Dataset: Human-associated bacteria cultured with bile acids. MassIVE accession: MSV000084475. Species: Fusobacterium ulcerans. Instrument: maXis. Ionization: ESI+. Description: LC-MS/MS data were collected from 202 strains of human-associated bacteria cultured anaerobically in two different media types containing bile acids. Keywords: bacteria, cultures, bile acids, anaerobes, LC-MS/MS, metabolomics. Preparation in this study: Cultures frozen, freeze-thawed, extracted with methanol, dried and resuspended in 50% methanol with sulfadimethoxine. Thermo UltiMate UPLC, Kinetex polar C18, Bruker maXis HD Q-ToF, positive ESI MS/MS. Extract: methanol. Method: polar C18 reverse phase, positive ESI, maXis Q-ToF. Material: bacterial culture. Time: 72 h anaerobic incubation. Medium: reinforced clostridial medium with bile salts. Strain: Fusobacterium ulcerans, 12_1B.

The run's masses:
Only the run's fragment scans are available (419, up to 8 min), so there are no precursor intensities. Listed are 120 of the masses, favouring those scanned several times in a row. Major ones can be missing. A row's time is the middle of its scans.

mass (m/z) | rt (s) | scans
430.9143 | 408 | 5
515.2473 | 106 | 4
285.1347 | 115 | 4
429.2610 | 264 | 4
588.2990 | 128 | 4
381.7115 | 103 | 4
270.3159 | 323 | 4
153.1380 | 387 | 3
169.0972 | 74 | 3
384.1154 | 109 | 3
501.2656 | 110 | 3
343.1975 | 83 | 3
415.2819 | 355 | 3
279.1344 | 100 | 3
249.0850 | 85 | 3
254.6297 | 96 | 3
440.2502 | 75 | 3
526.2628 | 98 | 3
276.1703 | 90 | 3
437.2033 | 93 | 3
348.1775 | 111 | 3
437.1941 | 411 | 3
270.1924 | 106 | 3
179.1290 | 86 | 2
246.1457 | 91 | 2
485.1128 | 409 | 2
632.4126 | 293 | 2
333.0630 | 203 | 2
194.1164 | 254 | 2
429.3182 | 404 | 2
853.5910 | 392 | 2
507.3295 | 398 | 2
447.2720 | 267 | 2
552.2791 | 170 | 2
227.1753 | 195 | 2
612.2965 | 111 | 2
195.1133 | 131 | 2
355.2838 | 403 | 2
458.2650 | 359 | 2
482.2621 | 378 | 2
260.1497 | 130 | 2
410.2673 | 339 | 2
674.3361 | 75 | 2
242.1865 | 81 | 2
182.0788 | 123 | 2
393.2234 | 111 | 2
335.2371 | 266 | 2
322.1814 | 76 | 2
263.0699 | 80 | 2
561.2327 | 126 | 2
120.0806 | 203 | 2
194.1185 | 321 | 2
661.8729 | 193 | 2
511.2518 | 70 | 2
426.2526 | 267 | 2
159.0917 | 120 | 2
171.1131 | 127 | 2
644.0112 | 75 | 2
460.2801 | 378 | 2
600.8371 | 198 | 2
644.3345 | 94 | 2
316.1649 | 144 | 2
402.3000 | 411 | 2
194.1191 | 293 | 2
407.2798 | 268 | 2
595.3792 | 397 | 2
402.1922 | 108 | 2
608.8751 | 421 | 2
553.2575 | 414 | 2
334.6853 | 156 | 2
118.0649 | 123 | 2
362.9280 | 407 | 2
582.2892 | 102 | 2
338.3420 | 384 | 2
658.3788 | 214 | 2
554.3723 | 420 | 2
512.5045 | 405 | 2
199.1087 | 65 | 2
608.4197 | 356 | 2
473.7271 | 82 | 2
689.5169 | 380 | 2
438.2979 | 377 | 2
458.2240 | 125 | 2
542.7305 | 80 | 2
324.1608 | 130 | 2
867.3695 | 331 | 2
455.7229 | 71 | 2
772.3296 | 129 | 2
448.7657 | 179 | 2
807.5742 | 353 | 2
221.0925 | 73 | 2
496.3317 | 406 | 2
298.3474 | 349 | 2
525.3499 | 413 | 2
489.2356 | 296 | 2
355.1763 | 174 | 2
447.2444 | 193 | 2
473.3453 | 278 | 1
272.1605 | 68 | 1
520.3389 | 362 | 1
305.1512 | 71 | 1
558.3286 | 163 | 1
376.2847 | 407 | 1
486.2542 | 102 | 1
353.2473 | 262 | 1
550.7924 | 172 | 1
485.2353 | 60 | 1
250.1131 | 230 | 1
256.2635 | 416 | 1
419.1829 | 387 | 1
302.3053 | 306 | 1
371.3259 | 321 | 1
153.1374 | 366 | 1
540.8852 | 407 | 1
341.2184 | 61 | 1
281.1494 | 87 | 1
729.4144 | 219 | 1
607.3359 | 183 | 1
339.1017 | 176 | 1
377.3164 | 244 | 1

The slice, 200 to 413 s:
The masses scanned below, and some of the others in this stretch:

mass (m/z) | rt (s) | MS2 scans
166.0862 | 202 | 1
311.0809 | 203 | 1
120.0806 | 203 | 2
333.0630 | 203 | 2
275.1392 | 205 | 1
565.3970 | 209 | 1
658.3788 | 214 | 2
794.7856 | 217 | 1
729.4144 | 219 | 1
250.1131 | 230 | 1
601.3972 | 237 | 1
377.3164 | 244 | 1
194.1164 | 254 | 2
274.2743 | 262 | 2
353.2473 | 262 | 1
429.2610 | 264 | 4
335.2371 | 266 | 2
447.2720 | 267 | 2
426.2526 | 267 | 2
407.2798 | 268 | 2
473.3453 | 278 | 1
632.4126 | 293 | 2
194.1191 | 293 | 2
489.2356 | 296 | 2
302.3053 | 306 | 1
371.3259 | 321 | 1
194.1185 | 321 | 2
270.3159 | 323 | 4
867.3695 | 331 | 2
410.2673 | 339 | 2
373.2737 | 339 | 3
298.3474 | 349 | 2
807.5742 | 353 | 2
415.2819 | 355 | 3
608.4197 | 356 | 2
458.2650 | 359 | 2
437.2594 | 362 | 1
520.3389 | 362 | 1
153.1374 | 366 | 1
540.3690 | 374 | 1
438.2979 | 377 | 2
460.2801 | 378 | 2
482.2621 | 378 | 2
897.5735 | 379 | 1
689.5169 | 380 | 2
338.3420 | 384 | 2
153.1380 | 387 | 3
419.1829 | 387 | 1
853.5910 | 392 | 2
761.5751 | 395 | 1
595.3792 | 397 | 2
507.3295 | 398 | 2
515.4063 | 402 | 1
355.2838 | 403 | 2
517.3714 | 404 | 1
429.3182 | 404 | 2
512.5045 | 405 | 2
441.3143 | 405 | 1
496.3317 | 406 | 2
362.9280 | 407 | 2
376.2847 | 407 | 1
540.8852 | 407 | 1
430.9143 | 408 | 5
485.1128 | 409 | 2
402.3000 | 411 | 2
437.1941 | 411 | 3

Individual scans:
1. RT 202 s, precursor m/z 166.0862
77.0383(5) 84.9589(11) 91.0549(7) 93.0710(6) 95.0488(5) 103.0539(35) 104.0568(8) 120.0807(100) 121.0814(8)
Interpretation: [M+H]+ of C9H11NO2, probably Phenylalanine, NC(Cc1ccccc1)C(=O)O. A better scan would help confirm this. Estimated probability 0.78.
Possible structures for C9H11NO2 [M+H]+ (probability):
- Phenylalanine, NC(Cc1ccccc1)C(=O)O (78%)
- something else (22%)
Fragment ions:
- 120.0807: C8H10N+ phenylalanine immonium
- 103.0539: C8H7+ (loss of CH5NO2)
- 95.0488: C6H7O+ (loss of C3H5NO)
- 91.0549: C7H7+ benzyl/tropylium
- 77.0383: C6H5+ phenyl

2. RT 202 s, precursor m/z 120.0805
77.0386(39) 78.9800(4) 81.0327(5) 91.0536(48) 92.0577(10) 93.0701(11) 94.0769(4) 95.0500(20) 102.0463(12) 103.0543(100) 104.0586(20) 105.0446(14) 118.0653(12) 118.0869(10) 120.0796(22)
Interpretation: Ion formula C8H10N+; adduct and structure open. Estimated probability 1.00.
Fragment ions:
- 120.0796: C8H10N+ (precursor)
- 103.0543: C8H7+ (loss of NH3)
- 102.0463: C8H6+•
- 93.0701: C7H9+ (loss of HCN)
- 91.0536: C7H7+ (loss of CH3N)
- 77.0386: C6H5+ (loss of C2H5N)

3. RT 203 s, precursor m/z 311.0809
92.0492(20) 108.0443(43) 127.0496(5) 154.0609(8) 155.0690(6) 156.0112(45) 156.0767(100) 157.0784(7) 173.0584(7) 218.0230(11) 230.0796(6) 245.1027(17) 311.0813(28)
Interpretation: [M+H]+ of C12H14N4O4S, probably Sulfadimethoxine, COc1cc(NS(=O)(=O)c2ccc(N)cc2)nc(OC)n1. Estimated probability 0.79. Class: Benzene and substituted derivatives.
Possible structures for C12H14N4O4S [M+H]+ (probability):
- Sulfadimethoxine, COc1cc(NS(=O)(=O)c2ccc(N)cc2)nc(OC)n1 (79%)
- sulphamoprine, COc1cc(OC)nc(NS(=O)(=O)c2ccc(N)cc2)n1 (9%)
- Sulfadoxine, COc1ncnc(NS(=O)(=O)c2ccc(N)cc2)c1OC (5%)
- something else (7%)
Fragment ions:
- 311.0813: C12H15N4O4S+ (precursor)
- 245.1027: C12H13N4O2+ (loss of H2O2S)
- 218.0230: C6H8N3O4S+ (loss of C6H7N)
- 156.0767: C6H10N3O2+ (loss of C6H5NO2S)
- 156.0112: C6H6NO2S+ (loss of C6H9N3O2)
- 154.0609: C6H8N3O2+ (loss of C6H7NO2S)
- 127.0496: C5H7N2O2+ (loss of C7H8N2O2S)
- 108.0443: C6H6NO+
- 92.0492: C6H6N+

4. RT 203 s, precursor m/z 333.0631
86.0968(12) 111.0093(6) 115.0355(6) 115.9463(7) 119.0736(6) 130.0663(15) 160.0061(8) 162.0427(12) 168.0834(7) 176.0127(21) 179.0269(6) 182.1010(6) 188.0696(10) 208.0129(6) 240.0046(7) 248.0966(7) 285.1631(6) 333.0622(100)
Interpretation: Elutes with scan 3, and the two masses fit one molecule, C12H14N4O4S, as [M+H]+ there and [M+Na]+ here. Likely Sulfadimethoxine, COc1cc(NS(=O)(=O)c2ccc(N)cc2)nc(OC)n1 or a close isomer (C12H14N4O4S, [M+Na]+). Another ion of the same compound would help confirm this. Estimated probability 0.74.
Fragment ions:
- 333.0622: C12H14N4NaO4S+ (precursor)
- 240.0046: C6H7N3NaO4S+ (loss of C6H7N)
- 179.0269: C8H7N2OS+ (loss of C4H7N2NaO3)
- 168.0834: C9H14NS+ (loss of C3N3NaO4)
- 162.0427: C8H6N2O2+•
- 160.0061: C5H6NO3S+ (loss of C7H8N3NaO)
- 119.0736: C8H9N+•

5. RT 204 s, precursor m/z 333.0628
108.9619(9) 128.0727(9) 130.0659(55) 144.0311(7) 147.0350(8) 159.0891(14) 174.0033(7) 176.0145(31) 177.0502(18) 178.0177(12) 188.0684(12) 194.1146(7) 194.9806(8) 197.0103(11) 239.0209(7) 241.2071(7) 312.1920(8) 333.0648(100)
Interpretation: Elutes with scan 3, and together they fit one molecule, C12H14N4O4S, as [M+H]+ there and [M+Na]+ here. Without that clue: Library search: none. No formula scored well. Fragments with one fitting formula: 130.0659 C9H8N+. Often a marker: 130.0659 (indole methylene); isomers are possible.

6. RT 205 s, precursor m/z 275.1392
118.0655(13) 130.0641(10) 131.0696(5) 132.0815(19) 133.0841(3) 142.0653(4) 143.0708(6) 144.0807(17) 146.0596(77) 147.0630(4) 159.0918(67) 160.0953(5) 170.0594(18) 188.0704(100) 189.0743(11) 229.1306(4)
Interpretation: Ion C15H19N2O3+, likely [M+H]+ of C15H18N2O3; structure open. Estimated probability 0.99. Class: Carboxylic acids and derivatives.
Possible structures for C15H18N2O3 [M+H]+ (probability):
- C4:0 N-Acyl Tryptophan, CCCC(=O)NC(Cc1c[nH]c2ccccc12)C(=O)O (in silico) (7%)
- 3-(1H-indol-3-yl)-2-(2-methylpropanamido)propanoic acid, CC(C)C(=O)NC(Cc1c[nH]c2ccccc12)C(=O)O (5%)
- something else (88%)
Fragment ions:
- 188.0704: C11H10NO2+ (loss of C4H9NO)
- 170.0594: C11H8NO+ (loss of C4H11NO2)
- 159.0918: C10H11N2+ (loss of C5H8O3)
- 146.0596: C9H8NO+ (loss of C6H11NO2)
- 144.0807: C10H10N+ (loss of C5H9NO3)
- 143.0708: C7H11O3+ (loss of C8H8N2)
- 142.0653: C10H8N+ (loss of C5H11NO3)
- 132.0815: C9H10N+ (loss of C6H9NO3)
- 130.0641: C9H8N+ (loss of C6H11NO3)
- 118.0655: C8H8N+ (loss of C7H11NO3)

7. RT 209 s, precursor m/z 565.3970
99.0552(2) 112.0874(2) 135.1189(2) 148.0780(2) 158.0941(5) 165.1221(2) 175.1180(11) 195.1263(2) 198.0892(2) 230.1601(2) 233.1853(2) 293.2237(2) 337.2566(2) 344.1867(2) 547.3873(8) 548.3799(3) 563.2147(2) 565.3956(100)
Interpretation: [M+H]+ of C30H52N4O6; a weak lead is Arg-CA, CC(CCC(=O)NC(CCCNC(=N)N)C(=O)O)C1CCC2C3C(O)CC4CC(O)CCC4(C)C3CC(O)C12C or something close to it. A better scan would help confirm this. Estimated probability 0.62.
Fragment ions:
- 565.3956: C30H53N4O6+ (precursor)
- 547.3873: C30H51N4O5+ (loss of H2O)
- 293.2237: C17H29N2O2+
- 233.1853: C11H25N2O3+
- 195.1263: C11H17NO2+•
- 175.1180: C6H15N4O2+
- 112.0874: C5H10N3+
- 99.0552: C4H7N2O+

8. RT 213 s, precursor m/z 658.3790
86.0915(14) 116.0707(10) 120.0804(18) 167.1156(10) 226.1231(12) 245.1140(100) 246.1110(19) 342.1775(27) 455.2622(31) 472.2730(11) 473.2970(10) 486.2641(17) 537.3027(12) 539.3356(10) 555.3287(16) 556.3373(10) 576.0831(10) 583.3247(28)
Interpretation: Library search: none. No formula scored well. Fragments with one fitting formula: 120.0804 C8H10N+, 116.0707 C5H10NO2+. Often a marker: 120.0804 (phenylalanine immonium); isomers are possible.

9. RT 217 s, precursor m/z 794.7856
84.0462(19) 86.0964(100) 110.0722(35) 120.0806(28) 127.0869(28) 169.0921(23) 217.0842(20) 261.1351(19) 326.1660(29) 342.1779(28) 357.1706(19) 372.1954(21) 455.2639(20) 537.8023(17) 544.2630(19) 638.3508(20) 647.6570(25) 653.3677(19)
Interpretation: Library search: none. No formula scored well. Fragments with one fitting formula: 127.0869 C6H11N2O+, 120.0806 C8H10N+, 86.0964 C5H12N+. Often a marker: 120.0806 (phenylalanine immonium), 86.0964 (leucine or isoleucine immonium); isomers are possible.

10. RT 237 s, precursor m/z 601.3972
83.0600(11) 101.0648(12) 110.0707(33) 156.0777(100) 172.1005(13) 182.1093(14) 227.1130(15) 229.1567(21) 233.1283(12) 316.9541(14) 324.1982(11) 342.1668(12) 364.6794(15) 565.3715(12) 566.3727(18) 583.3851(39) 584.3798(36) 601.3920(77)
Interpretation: Ion formula C33H53N4O6+; adduct and structure open. Estimated probability 0.96.
Fragment ions:
- 601.3920: C33H53N4O6+ (precursor)
- 583.3851: C33H51N4O5+ (loss of H2O)
- 565.3715: C33H49N4O4+ (loss of 2 H2O)
- 342.1668: C15H24N3O6+
- 233.1283: C13H17N2O2+
- 229.1567: C14H19N3+•
- 227.1130: C9H15N4O3+
- 182.1093: C14H14+•
- 172.1005: C11H12N2+•
- 110.0707: C5H8N3+
- 83.0600: C4H7N2+

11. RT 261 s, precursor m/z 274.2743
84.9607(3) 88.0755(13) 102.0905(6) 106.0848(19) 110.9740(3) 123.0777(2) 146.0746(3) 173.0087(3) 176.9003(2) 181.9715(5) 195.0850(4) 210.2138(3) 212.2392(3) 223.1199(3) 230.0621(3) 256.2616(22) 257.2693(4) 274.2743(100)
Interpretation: Ion formula C16H36NO2+; adduct and structure open.

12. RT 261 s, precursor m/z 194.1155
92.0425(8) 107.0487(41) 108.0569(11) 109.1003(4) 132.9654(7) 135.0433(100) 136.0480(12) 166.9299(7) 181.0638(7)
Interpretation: Ion formula C11H16NO2+; adduct and structure open. Estimated probability 0.92.
Fragment ions:
- 135.0433: C8H7O2+ (loss of C3H9N)
- 109.1003: C8H13+ (loss of C3H3NO2)
- 108.0569: C7H8O+•
- 107.0487: C7H7O+ (loss of C4H9NO)

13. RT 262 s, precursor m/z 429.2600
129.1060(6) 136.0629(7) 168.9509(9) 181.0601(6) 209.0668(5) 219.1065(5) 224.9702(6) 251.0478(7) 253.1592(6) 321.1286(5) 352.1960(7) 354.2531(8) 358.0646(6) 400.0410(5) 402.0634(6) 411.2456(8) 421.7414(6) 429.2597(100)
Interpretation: Ion formula C24H38NaO5+; adduct and structure open. A better scan would help confirm this.

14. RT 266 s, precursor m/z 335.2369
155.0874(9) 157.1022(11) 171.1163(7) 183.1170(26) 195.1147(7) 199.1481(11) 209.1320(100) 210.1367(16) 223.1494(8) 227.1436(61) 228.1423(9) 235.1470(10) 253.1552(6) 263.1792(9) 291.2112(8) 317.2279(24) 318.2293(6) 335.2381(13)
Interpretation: Ion formula C24H31O+; adduct and structure open. Estimated probability 0.90.
Fragment ions:
- 335.2381: C24H31O+ (precursor)
- 317.2279: C24H29+ (loss of H2O)
- 291.2112: C22H27+ (loss of C2H4O)
- 263.1792: C20H23+ (loss of C4H8O)
- 235.1470: C18H19+ (loss of C6H12O)
- 227.1436: C16H19O+ (loss of C8H12)
- 223.1494: C17H19+ (loss of C7H12O)
- 209.1320: C16H17+ (loss of C8H14O)
- 199.1481: C15H19+ (loss of C9H12O)
- 183.1170: C14H15+ (loss of C10H16O)
- 171.1163: C13H15+ (loss of C11H16O)

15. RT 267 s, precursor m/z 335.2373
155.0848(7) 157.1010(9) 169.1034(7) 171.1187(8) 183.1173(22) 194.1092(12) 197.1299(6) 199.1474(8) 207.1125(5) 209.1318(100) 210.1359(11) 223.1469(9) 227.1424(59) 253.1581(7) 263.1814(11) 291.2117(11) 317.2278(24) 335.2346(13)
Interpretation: Ion formula C24H31O+; adduct and structure open. Possibly formed in the source. Estimated probability 0.90.
Fragment ions:
- 335.2346: C24H31O+ (precursor)
- 317.2278: C24H29+ (loss of H2O)
- 291.2117: C22H27+ (loss of C2H4O)
- 253.1581: C18H21O+ (loss of C6H10)
- 227.1424: C16H19O+ (loss of C8H12)
- 223.1469: C17H19+ (loss of C7H12O)
- 209.1318: C16H17+ (loss of C8H14O)
- 199.1474: C15H19+ (loss of C9H12O)
- 194.1092: C15H14+•
- 183.1173: C14H15+ (loss of C10H16O)
- 157.1010: C12H13+ (loss of C12H18O)
- 155.0848: C12H11+ (loss of C12H20O)

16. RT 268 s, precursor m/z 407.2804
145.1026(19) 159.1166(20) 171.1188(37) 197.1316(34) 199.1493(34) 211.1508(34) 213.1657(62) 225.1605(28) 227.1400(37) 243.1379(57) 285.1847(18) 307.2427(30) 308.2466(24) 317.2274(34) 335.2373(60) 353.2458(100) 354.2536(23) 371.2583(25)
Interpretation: [M+H]+ of C24H38O5, probably 3-alpha-7-beta-12-keto, CC(CCC(=O)O)C1CCC2C3C(O)CC4CC(O)CCC4(C)C3CC(=O)C12C.

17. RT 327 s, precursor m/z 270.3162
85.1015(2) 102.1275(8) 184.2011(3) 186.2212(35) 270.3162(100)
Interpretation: Ion formula C18H40N+; adduct and structure open. Estimated probability 1.00. Class: Organonitrogen compounds.
Fragment ions:
- 270.3162: C18H40N+ (precursor)
- 186.2212: C12H28N+ (loss of C6H12)
- 102.1275: C6H16N+ (loss of C12H24)
- 85.1015: C6H13+ (loss of C12H27N)

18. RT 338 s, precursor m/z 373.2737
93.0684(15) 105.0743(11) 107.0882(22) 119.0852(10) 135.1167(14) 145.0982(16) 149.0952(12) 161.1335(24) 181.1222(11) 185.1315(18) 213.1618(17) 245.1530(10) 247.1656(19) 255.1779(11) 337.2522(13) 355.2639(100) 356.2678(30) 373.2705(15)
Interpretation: Ion formula C24H37O3+; adduct and structure open. Estimated probability 1.00. Class: Steroids and steroid derivatives.
Possible structures for C24H40O5 [M+H-2H2O]+ (probability):
- 1,3,12-Trihydroxycholan-24-oic acid, CC(CCC(=O)O)C1CCC2C3CCC4CC(O)CC(O)C4(C)C3CC(O)C12C (21%)
- something else (79%)
Fragment ions:
- 373.2705: C24H37O3+ (precursor)
- 355.2639: C24H35O2+ (loss of H2O)
- 337.2522: C24H33O+ (loss of 2 H2O)
- 245.1530: C16H21O2+ (loss of C8H16O)
- 185.1315: C14H17+ (loss of C10H20O3)
- 181.1222: C11H17O2+ (loss of C13H20O)
- 149.0952: C10H13O+
- 135.1167: C10H15+
- 119.0852: C9H11+

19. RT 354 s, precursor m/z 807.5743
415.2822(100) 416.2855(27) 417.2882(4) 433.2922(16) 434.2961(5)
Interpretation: Ion formula C48H80NaO8+; adduct and structure open. Estimated probability 1.00. Class: Steroids and steroid derivatives.

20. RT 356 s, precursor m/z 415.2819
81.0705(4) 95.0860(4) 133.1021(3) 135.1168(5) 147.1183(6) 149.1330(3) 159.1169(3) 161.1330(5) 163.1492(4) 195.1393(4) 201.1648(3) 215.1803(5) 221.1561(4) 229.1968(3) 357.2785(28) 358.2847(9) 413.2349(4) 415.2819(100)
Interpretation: Ion formula C24H40NaO4+; adduct and structure open. Estimated probability 1.00. Class: Steroids and steroid derivatives.
Fragment ions:
- 415.2819: C24H40NaO4+ (precursor)
- 215.1803: C16H23+
- 201.1648: C15H21+
- 161.1330: C12H17+
- 159.1169: C12H15+
- 149.1330: C11H17+
- 135.1168: C10H15+
- 133.1021: C10H13+
- 95.0860: C7H11+
- 81.0705: C6H9+

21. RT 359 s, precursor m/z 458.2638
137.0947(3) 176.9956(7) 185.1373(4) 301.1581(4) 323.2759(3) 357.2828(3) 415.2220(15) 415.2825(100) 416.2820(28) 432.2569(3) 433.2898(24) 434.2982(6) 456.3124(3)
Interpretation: Best ion formula, uncertain: C21H42NNaO6P+. Another ion of the same compound would help confirm this. Some main peaks are unassigned, so the spectrum may be mixed.

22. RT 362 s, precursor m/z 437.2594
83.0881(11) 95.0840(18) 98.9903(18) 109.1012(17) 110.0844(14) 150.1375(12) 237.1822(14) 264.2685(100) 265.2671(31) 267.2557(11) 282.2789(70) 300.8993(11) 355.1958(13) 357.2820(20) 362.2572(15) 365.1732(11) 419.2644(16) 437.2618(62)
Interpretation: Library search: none. No formula scored well. Fragments with one fitting formula: 109.1012 C8H13+.

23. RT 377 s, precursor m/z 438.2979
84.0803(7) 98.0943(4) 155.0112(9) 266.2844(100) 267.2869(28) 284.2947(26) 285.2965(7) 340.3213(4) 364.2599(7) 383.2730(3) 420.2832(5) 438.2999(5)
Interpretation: Ion C21H45NO6P+, likely [M+H]+ of C21H44NO6P; structure open. Estimated probability 0.96. Class: Glycerophospholipids.
Fragment ions:
- 438.2999: C21H45NO6P+ (precursor)
- 364.2599: C18H39NO4P+ (loss of C3H6O2)
- 284.2947: C18H38NO+ (loss of C3H7O5P)
- 266.2844: C18H36N+ (loss of C3H9O6P)
- 155.0112: C3H8O5P+
- 84.0803: C5H10N+

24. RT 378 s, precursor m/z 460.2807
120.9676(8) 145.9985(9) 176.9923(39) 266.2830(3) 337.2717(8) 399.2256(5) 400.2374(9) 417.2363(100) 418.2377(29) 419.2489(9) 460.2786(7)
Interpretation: Elutes with scan 23, and the two masses fit one molecule, C21H44NO6P, as [M+H]+ there and [M+Na]+ here. That would make the ion C21H44NNaO6P+.
Fragment ions:
- 460.2786: C21H44NNaO6P+ (precursor)
- 417.2363: C19H39NaO6P+ (loss of C2H5N)
- 399.2256: C19H37NaO5P+ (loss of C2H7NO)
- 337.2717: C19H38NaO3+ (loss of C2H6NO3P)
- 176.9923: C3H7NaO5P+
- 145.9985: C2H6NNaO3P+
- 120.9676: C2H2O4P+

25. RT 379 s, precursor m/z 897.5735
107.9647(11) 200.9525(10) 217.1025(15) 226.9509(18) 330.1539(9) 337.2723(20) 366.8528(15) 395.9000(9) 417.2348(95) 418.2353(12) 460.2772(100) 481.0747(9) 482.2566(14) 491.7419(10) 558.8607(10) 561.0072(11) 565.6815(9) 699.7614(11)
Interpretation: Appears at about the same time as scan 23, and together they fit one molecule, C21H44NO6P, as [M+H]+ there and [2M+Na]+ here. Tentatively the lipid LPE O-16:1 (C21H44NO6P, [2M+Na]+). Another ion of the same compound would help confirm this. Estimated probability 0.53.
Fragment ions:
- 226.9509: C4H5O7P2+

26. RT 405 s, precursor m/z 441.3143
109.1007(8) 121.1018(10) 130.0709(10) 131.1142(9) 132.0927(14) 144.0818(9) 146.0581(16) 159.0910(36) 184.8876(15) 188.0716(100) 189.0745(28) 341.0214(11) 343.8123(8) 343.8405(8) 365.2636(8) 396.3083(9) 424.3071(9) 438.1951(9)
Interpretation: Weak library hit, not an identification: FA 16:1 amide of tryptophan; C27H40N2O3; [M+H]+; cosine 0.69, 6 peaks. No formula scored well. Fragments with one fitting formula: 159.0910 C10H11N2+, 121.1018 C9H13+, 109.1007 C8H13+. Often a marker: 159.0910 (tryptophan immonium); isomers are possible.

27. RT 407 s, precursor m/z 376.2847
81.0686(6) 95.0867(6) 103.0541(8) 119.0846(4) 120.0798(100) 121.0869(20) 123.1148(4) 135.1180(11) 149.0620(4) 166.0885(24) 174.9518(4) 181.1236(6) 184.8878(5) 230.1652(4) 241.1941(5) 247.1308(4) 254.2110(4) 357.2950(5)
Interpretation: Ion C23H38NO3+, likely [M+H]+ of C23H37NO3; structure open. Estimated probability 0.90. Class: Carboxylic acids and derivatives.
Fragment ions:
- 254.2110: C15H28NO2+ (loss of C8H10O)
- 241.1941: C18H25+ (loss of C5H13NO3)
- 120.0798: C8H10N+
- 119.0846: C9H11+
- 103.0541: C8H7+

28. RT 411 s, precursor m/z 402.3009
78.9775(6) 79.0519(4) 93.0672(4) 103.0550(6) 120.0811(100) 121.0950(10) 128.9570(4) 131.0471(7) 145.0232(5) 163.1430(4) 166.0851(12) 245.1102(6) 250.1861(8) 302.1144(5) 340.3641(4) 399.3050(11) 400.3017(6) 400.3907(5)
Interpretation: Ion C25H40NO3+, likely [M+H]+ of C25H39NO3; structure open. Estimated probability 0.98. Class: Carboxylic acids and derivatives.
Fragment ions:
- 120.0811: C8H10N+
- 103.0550: C8H7+

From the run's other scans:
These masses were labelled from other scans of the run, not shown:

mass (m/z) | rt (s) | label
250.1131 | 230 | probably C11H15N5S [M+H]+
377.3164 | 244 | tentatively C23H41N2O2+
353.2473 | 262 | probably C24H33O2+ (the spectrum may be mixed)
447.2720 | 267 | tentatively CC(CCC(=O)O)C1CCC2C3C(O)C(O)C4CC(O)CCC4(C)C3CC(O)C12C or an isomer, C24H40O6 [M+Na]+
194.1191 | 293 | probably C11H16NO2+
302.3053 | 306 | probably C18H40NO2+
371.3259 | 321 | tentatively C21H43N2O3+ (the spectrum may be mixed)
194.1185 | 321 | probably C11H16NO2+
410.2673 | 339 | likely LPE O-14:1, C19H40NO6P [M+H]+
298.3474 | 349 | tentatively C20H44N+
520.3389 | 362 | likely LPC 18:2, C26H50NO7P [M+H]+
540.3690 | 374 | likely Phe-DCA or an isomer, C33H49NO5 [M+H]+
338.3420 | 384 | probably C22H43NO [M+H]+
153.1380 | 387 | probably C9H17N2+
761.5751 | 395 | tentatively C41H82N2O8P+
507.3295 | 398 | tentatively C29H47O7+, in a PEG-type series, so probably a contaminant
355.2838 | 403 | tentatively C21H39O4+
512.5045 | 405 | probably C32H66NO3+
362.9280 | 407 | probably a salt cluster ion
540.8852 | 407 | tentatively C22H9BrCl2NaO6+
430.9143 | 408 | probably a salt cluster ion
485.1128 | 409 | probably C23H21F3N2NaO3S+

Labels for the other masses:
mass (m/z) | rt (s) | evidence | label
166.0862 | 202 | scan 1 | likely Phenylalanine, C9H11NO2 [M+H]+
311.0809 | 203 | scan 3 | likely Sulfadimethoxine, C12H14N4O4S [M+H]+, often an added standard
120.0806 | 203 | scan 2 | C8H10N+
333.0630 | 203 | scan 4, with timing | probably [M+Na]+ of the molecule that gives 311.0809 (likely Sulfadimethoxine), often an added standard
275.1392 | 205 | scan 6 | probably C15H18N2O3 [M+H]+
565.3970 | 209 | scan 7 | tentatively Arg-CA or an isomer, C30H52N4O6 [M+H]+
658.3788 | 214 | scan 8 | not assigned
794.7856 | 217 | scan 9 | not assigned
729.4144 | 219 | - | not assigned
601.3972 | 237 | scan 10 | C33H53N4O6+
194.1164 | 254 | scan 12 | C11H16NO2+
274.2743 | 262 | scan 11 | probably C16H36NO2+
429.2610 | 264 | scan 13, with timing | probably [M+Na]+ of the molecule that gives 407.2798 (likely 3-alpha-7-beta-12-keto)
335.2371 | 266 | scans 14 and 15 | C24H31O+
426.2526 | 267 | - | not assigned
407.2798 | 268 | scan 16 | likely 3-alpha-7-beta-12-keto, C24H38O5 [M+H]+
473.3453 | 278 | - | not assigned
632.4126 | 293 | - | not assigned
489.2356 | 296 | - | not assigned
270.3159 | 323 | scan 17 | C18H40N+
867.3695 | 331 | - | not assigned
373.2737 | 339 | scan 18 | C24H37O3+
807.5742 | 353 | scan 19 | C48H80NaO8+
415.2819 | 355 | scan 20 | C24H40NaO4+
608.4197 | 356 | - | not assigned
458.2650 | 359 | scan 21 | tentatively C21H42NNaO6P+ (the spectrum may be mixed)
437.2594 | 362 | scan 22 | not assigned
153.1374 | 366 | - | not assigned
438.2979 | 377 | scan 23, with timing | probably [M+H]+ of the molecule that gives 897.5735 (tentatively LPE O-16:1)
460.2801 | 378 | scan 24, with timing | probably [M+Na]+ of the molecule that gives 897.5735 (tentatively LPE O-16:1)
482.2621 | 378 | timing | probably [M+2Na-H]+ of the molecule that gives 897.5735 (tentatively LPE O-16:1)
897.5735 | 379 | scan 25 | tentatively LPE O-16:1, C21H44NO6P [2M+Na]+
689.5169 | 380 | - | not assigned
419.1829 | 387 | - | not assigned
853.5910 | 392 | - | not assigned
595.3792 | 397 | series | likely a PEG-type polymer or detergent, in a series 44.026 Da apart in neutral mass
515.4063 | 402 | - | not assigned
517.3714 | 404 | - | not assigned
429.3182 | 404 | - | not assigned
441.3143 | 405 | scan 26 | not assigned
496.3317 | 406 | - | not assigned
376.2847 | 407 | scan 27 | probably C23H37NO3 [M+H]+
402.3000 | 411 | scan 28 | probably C25H39NO3 [M+H]+
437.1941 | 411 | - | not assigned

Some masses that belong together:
- At 203 s, 2 masses probably come from one molecule, likely Sulfadimethoxine (C12H14N4O4S), often an added standard: 311.0809 [M+H]+ and 333.0630 [M+Na]+.
- At 268 s, 2 masses probably come from one molecule, likely 3-alpha-7-beta-12-keto (C24H38O5): 407.2798 [M+H]+ and 429.2610 [M+Na]+.
- At 379 s, 4 masses probably come from one molecule, tentatively LPE O-16:1 (C21H44NO6P): 897.5735 [2M+Na]+, 438.2979 [M+H]+, 460.2801 [M+Na]+ and 482.2621 [M+2Na-H]+.